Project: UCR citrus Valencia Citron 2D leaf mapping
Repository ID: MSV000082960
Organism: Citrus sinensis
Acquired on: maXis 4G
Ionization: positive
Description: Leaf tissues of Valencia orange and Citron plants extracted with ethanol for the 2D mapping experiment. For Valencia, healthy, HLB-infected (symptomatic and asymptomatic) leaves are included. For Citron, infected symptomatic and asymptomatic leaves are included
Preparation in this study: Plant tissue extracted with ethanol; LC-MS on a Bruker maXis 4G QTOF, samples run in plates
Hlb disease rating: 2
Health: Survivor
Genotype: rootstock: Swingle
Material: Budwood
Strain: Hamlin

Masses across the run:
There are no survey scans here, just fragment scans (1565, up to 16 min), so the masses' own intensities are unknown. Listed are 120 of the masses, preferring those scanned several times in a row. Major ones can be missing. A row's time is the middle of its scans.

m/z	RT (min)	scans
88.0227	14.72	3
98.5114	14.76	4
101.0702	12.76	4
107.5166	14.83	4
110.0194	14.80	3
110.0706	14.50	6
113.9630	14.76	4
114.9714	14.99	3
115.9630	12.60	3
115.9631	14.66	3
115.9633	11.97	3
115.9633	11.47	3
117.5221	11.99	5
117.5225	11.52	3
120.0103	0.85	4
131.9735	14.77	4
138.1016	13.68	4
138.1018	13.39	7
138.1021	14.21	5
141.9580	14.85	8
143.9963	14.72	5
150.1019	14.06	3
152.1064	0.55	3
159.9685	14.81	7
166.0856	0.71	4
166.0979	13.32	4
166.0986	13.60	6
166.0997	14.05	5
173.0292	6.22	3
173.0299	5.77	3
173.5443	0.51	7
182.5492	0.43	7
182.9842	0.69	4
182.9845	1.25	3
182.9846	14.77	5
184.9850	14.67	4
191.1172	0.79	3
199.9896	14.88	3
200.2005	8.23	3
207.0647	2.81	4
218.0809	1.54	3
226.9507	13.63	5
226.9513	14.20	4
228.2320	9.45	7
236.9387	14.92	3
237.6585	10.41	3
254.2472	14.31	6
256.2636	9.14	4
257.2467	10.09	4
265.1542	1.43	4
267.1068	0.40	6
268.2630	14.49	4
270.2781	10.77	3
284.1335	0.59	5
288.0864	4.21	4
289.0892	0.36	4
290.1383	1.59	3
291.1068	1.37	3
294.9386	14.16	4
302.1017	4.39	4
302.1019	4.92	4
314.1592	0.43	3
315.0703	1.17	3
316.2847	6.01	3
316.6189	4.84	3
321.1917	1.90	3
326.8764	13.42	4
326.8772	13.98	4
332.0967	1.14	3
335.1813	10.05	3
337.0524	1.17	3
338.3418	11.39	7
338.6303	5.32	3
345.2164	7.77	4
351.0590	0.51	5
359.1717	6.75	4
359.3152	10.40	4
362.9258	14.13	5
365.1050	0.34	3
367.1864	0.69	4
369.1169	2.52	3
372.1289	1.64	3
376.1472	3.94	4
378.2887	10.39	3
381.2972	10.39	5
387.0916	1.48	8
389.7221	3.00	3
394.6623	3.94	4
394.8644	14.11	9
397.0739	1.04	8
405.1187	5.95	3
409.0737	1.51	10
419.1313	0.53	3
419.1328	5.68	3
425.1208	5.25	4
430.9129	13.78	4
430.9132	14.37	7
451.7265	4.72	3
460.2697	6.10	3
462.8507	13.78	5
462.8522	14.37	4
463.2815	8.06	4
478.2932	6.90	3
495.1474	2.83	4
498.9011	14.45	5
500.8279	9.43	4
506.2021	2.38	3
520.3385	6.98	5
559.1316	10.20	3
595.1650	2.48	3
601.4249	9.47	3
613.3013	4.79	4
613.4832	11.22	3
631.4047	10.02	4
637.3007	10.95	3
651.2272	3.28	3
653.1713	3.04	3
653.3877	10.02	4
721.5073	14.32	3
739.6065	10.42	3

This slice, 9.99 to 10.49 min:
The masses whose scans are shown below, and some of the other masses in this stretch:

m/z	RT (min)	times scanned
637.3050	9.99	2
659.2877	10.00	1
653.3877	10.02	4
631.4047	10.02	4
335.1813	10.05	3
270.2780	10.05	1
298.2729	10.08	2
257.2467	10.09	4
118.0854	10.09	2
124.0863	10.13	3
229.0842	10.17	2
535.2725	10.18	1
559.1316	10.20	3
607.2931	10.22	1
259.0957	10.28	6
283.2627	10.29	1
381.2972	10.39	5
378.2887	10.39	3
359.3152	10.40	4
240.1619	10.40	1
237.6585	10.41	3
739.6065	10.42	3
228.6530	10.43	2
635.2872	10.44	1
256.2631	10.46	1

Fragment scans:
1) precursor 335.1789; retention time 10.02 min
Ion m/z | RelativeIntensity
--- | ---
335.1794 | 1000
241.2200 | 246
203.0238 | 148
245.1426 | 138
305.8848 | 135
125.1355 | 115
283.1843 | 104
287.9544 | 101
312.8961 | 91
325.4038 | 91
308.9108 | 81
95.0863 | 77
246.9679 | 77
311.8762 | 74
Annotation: Small ions: 95.0863 C7H11+. No formula scored well. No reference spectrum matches.

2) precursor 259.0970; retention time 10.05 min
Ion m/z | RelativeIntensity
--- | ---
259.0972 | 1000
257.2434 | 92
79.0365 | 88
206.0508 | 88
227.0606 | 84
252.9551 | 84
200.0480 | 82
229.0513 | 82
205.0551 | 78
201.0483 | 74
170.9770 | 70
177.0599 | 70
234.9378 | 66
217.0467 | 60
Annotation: Composition C15H15O4+; not identified further. A better scan would help confirm this.

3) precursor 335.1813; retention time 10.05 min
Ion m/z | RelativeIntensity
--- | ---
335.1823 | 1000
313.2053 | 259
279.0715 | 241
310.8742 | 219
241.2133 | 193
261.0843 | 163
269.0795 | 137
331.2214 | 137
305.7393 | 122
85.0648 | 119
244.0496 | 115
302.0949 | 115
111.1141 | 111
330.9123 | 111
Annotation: No formula scored well. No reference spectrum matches.

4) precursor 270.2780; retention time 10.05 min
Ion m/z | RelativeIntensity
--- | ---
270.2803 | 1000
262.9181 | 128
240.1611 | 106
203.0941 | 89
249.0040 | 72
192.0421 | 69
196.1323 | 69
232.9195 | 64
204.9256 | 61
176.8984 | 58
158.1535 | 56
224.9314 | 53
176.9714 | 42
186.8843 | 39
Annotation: Tentative composition C17H36NO+. A better scan would help confirm this.

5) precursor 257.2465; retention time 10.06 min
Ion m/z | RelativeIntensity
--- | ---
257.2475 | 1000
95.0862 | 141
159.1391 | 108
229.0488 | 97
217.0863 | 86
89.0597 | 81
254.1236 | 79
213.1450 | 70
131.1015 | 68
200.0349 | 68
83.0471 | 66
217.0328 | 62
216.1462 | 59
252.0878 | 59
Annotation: Tentative composition C16H33O2+.

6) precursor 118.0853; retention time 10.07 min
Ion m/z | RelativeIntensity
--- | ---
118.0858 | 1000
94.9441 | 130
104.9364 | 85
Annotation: Tentative composition C5H12NO2+. A better scan would help confirm this.

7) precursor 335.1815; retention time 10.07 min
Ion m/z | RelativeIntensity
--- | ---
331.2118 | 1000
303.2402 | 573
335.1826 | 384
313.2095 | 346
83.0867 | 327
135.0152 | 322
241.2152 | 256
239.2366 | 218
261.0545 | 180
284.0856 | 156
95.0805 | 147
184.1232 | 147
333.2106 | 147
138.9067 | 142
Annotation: Small ions: 83.0867 C6H11+. No formula scored well. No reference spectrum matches.

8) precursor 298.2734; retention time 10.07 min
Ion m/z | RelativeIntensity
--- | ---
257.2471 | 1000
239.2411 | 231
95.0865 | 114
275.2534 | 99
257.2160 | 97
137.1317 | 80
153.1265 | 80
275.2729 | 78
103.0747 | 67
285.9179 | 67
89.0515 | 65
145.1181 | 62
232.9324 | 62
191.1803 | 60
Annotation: Composition C18H36NO2+; not identified further. (p = 0.91).
Annotated peaks:
257.2471 C16H33O2+
153.1265 C10H17O+
137.1317 C10H17+
103.0747 C5H11O2+
95.0865 C7H11+

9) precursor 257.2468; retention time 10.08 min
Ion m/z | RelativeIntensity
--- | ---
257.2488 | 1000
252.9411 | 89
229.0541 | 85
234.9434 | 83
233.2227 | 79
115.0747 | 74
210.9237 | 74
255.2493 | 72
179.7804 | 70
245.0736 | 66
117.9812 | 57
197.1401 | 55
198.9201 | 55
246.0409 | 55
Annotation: Tentative composition C16H33O2+. A better scan would help confirm this.

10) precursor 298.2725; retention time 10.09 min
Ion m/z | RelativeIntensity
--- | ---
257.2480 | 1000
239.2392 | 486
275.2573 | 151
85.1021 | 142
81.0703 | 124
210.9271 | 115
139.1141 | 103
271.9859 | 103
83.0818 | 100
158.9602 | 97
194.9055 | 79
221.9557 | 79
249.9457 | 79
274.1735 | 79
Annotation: Tentative composition C18H36NO2+. (p = 0.87).
Annotated peaks:
257.2480 C16H33O2+
85.1021 C6H13+
81.0703 C6H9+

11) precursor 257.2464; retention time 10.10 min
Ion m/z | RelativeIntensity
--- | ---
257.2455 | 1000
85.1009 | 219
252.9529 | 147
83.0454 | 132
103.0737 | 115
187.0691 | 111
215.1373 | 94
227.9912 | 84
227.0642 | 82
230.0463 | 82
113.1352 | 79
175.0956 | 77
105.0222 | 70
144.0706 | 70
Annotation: Tentative composition C16H33O2+. A better scan would help confirm this.

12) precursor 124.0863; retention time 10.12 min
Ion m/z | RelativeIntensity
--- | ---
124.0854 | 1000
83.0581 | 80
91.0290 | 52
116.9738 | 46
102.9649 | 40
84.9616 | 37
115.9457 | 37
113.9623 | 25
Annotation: Tentative composition C6H10N3+. A better scan would help confirm this.

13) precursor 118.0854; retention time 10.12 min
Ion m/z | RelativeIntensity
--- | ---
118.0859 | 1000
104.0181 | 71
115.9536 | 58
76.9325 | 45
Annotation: Tentative composition C5H12NO2+.

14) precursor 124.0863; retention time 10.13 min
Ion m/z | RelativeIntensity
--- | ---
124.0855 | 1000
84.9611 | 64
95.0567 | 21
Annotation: Tentative composition C6H10N3+. A better scan would help confirm this.

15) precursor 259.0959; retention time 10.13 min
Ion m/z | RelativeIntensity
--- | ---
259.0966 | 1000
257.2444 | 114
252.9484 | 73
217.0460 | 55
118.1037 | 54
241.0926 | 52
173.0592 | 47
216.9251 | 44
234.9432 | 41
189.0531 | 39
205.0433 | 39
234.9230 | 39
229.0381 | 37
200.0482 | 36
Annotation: Composition C15H15O4+; not identified further. A better scan would help confirm this.

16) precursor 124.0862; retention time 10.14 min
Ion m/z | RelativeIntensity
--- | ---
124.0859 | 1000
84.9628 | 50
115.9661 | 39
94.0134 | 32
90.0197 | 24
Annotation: Tentative composition C6H10N3+. A better scan would help confirm this.

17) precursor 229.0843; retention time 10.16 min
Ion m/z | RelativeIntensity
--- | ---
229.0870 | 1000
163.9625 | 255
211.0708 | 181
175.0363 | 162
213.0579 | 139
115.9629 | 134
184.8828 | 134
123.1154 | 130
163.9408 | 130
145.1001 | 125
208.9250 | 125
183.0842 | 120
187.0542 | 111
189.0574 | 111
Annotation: Composition C14H13O3+; not identified further. A better scan would help confirm this. Much of the strong signal is not assigned to this ion.

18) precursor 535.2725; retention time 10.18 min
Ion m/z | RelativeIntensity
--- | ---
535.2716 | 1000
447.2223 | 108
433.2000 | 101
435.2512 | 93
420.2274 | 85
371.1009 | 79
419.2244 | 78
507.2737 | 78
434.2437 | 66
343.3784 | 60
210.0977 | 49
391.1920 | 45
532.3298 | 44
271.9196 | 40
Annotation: Neutral losses: CO to 507.2737. No formula scored well. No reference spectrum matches.

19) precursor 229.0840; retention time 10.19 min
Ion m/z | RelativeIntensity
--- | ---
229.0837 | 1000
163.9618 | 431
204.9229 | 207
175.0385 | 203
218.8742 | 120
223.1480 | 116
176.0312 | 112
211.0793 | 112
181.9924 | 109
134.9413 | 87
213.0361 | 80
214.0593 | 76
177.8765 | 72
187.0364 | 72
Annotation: Composition C14H13O3+; not identified further. A better scan would help confirm this. Much of the strong signal is not assigned to this ion.

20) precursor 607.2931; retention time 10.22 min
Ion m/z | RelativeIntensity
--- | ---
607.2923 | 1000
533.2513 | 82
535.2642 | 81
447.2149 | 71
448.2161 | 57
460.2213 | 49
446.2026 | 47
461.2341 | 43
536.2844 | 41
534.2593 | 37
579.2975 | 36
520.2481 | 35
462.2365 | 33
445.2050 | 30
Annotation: C36H39N4O5+; most likely C36H38N4O5 as [M+H]+. No structure assigned. A better scan would help confirm this. (p = 0.75).
Annotated peaks:
607.2923 precursor
579.2975 C35H39N4O4+
534.2593 C35H36NO4+
533.2513 C33H33N4O3+
520.2481 C34H34NO4+
462.2365 C27H32N3O4+
461.2341 C30H29N4O+
460.2213 C27H30N3O4+
445.2050 C29H25N4O+

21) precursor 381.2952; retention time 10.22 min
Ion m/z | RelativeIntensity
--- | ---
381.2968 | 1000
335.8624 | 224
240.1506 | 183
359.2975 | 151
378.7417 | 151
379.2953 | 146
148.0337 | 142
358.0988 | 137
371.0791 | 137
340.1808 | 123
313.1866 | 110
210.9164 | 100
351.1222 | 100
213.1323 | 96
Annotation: Tentative composition C21H42NaO4+. This ion alone may not settle the call. Much of the strong signal is not assigned to this ion.

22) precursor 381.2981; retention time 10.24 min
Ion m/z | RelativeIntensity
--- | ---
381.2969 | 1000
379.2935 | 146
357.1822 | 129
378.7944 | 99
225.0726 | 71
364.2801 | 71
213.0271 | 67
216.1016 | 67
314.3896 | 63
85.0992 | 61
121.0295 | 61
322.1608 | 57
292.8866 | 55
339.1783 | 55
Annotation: Tentative composition C23H41O4+. A better scan would help confirm this.

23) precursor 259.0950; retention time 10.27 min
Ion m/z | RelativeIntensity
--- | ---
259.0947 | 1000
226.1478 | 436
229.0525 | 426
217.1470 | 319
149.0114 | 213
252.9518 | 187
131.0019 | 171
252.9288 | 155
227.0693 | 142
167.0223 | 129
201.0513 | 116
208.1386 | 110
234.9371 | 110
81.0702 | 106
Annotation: Composition C15H15O4+; not identified further. A better scan would help confirm this. Much of the strong signal is not assigned to this ion.

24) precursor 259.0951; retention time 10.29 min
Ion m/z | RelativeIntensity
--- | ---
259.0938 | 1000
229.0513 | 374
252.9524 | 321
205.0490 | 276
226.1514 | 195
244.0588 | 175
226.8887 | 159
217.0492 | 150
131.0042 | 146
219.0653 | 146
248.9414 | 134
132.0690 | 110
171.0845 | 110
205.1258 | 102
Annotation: Composition C15H15O4+; not identified further. A better scan would help confirm this.

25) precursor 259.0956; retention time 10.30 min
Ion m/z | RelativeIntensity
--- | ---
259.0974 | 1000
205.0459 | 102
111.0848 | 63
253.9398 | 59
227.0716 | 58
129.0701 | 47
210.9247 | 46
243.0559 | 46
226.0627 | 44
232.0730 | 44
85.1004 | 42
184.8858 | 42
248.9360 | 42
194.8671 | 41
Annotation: Composition C15H15O4+; not identified further. A better scan would help confirm this.

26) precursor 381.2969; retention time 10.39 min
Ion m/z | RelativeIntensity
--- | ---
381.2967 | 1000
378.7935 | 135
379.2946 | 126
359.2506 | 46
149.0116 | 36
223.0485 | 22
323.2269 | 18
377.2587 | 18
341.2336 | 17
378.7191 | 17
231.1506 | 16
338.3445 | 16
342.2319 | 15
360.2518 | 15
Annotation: Tentative composition C21H42NaO4+. This ion alone may not settle the call.

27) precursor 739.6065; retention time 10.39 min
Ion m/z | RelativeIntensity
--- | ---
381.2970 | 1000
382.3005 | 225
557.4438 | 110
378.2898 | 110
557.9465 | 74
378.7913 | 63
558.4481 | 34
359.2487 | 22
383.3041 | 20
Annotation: Composition C42H84NaO8+; not identified further. (p = 0.97).
Annotated peaks:
557.4438 C32H61O7+

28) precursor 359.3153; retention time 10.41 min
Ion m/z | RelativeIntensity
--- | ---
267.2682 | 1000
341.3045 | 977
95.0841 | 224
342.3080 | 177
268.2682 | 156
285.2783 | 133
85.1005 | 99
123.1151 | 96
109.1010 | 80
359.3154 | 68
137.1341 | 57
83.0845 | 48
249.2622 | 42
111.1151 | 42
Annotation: Composition C21H43O4+; not identified further. (p = 1.00). Class: Glycerolipids.
Annotated peaks:
359.3154 precursor
341.3045 C21H41O3+
285.2783 C18H37O2+
267.2682 C18H35O+
109.1010 C8H13+
95.0841 C7H11+
85.1005 C6H13+
83.0845 C6H11+

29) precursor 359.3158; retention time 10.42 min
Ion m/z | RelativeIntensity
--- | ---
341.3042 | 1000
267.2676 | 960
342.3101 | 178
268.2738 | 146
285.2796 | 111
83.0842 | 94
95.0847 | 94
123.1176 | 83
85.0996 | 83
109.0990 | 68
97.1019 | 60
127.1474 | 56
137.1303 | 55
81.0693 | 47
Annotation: Composition C21H43O4+; not identified further. (p = 1.00). Class: Glycerolipids.
Annotated peaks:
341.3042 C21H41O3+
285.2796 C18H37O2+
267.2676 C18H35O+
127.1474 C9H19+
123.1176 C9H15+
97.1019 C7H13+
95.0847 C7H11+
85.0996 C6H13+
83.0842 C6H11+
81.0693 C6H9+

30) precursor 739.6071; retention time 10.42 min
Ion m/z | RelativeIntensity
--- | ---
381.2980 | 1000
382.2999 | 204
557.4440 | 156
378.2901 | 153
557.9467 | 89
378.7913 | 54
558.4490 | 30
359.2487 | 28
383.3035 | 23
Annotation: Composition C42H84NaO8+; not identified further. (p = 0.97).
Annotated peaks:
557.4440 C32H61O7+

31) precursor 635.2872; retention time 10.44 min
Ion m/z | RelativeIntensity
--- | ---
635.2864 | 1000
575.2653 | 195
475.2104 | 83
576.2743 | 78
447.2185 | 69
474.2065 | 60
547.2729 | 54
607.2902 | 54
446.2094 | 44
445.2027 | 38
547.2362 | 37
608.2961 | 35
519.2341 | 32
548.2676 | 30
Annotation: C37H39N4O6+; most likely C37H38N4O6 as [M+H]+. No structure assigned. (p = 0.91). Class: Tetrapyrroles and derivatives.
Annotated peaks:
635.2864 precursor
607.2902 C36H39N4O5+
575.2653 C35H35N4O4+
547.2729 C34H35N4O3+
547.2362 C33H31N4O4+
474.2065 C32H28NO3+

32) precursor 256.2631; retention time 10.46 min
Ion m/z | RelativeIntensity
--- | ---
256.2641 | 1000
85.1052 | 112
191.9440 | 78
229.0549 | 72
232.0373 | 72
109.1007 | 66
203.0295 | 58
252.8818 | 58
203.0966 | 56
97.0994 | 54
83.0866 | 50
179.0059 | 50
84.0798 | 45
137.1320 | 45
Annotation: Tentative composition C16H34NO+.

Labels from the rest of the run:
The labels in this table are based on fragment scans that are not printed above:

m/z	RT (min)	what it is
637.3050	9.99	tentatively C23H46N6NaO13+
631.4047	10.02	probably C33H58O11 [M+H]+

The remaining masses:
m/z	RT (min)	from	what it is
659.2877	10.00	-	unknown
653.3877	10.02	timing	probably [M+Na]+ of the molecule that gives 631.4047 (C33H58O11)
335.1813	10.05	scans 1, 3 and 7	unknown
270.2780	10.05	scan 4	tentatively C17H36NO+
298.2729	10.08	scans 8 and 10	C18H36NO2+
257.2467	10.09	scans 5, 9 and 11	tentatively C16H33O2+
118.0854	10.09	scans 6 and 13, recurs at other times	tentatively C5H12NO2+ (perhaps background, or a peak's tail)
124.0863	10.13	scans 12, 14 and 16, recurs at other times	tentatively C6H10N3+ (perhaps background, or a peak's tail)
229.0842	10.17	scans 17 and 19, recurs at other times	probably C14H13O3+ (the spectrum may be mixed) (perhaps background, or a peak's tail)
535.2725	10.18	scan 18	unknown
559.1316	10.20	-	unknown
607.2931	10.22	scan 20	probably C36H38N4O5 [M+H]+
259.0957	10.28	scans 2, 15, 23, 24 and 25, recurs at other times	probably C15H15O4+ (perhaps background, or a peak's tail)
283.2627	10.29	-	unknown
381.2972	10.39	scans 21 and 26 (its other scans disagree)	tentatively C21H42NaO4+ (the spectrum may be mixed)
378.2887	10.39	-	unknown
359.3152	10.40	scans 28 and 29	C21H43O4+
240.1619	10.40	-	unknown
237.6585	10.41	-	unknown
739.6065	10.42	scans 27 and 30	C42H84NaO8+
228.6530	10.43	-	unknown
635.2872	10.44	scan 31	probably C37H38N4O6 [M+H]+
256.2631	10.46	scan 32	tentatively C16H34NO+

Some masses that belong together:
- At 10.02 min, 2 masses probably come from one molecule, C33H58O11: 631.4047 [M+H]+ and 653.3877 [M+Na]+.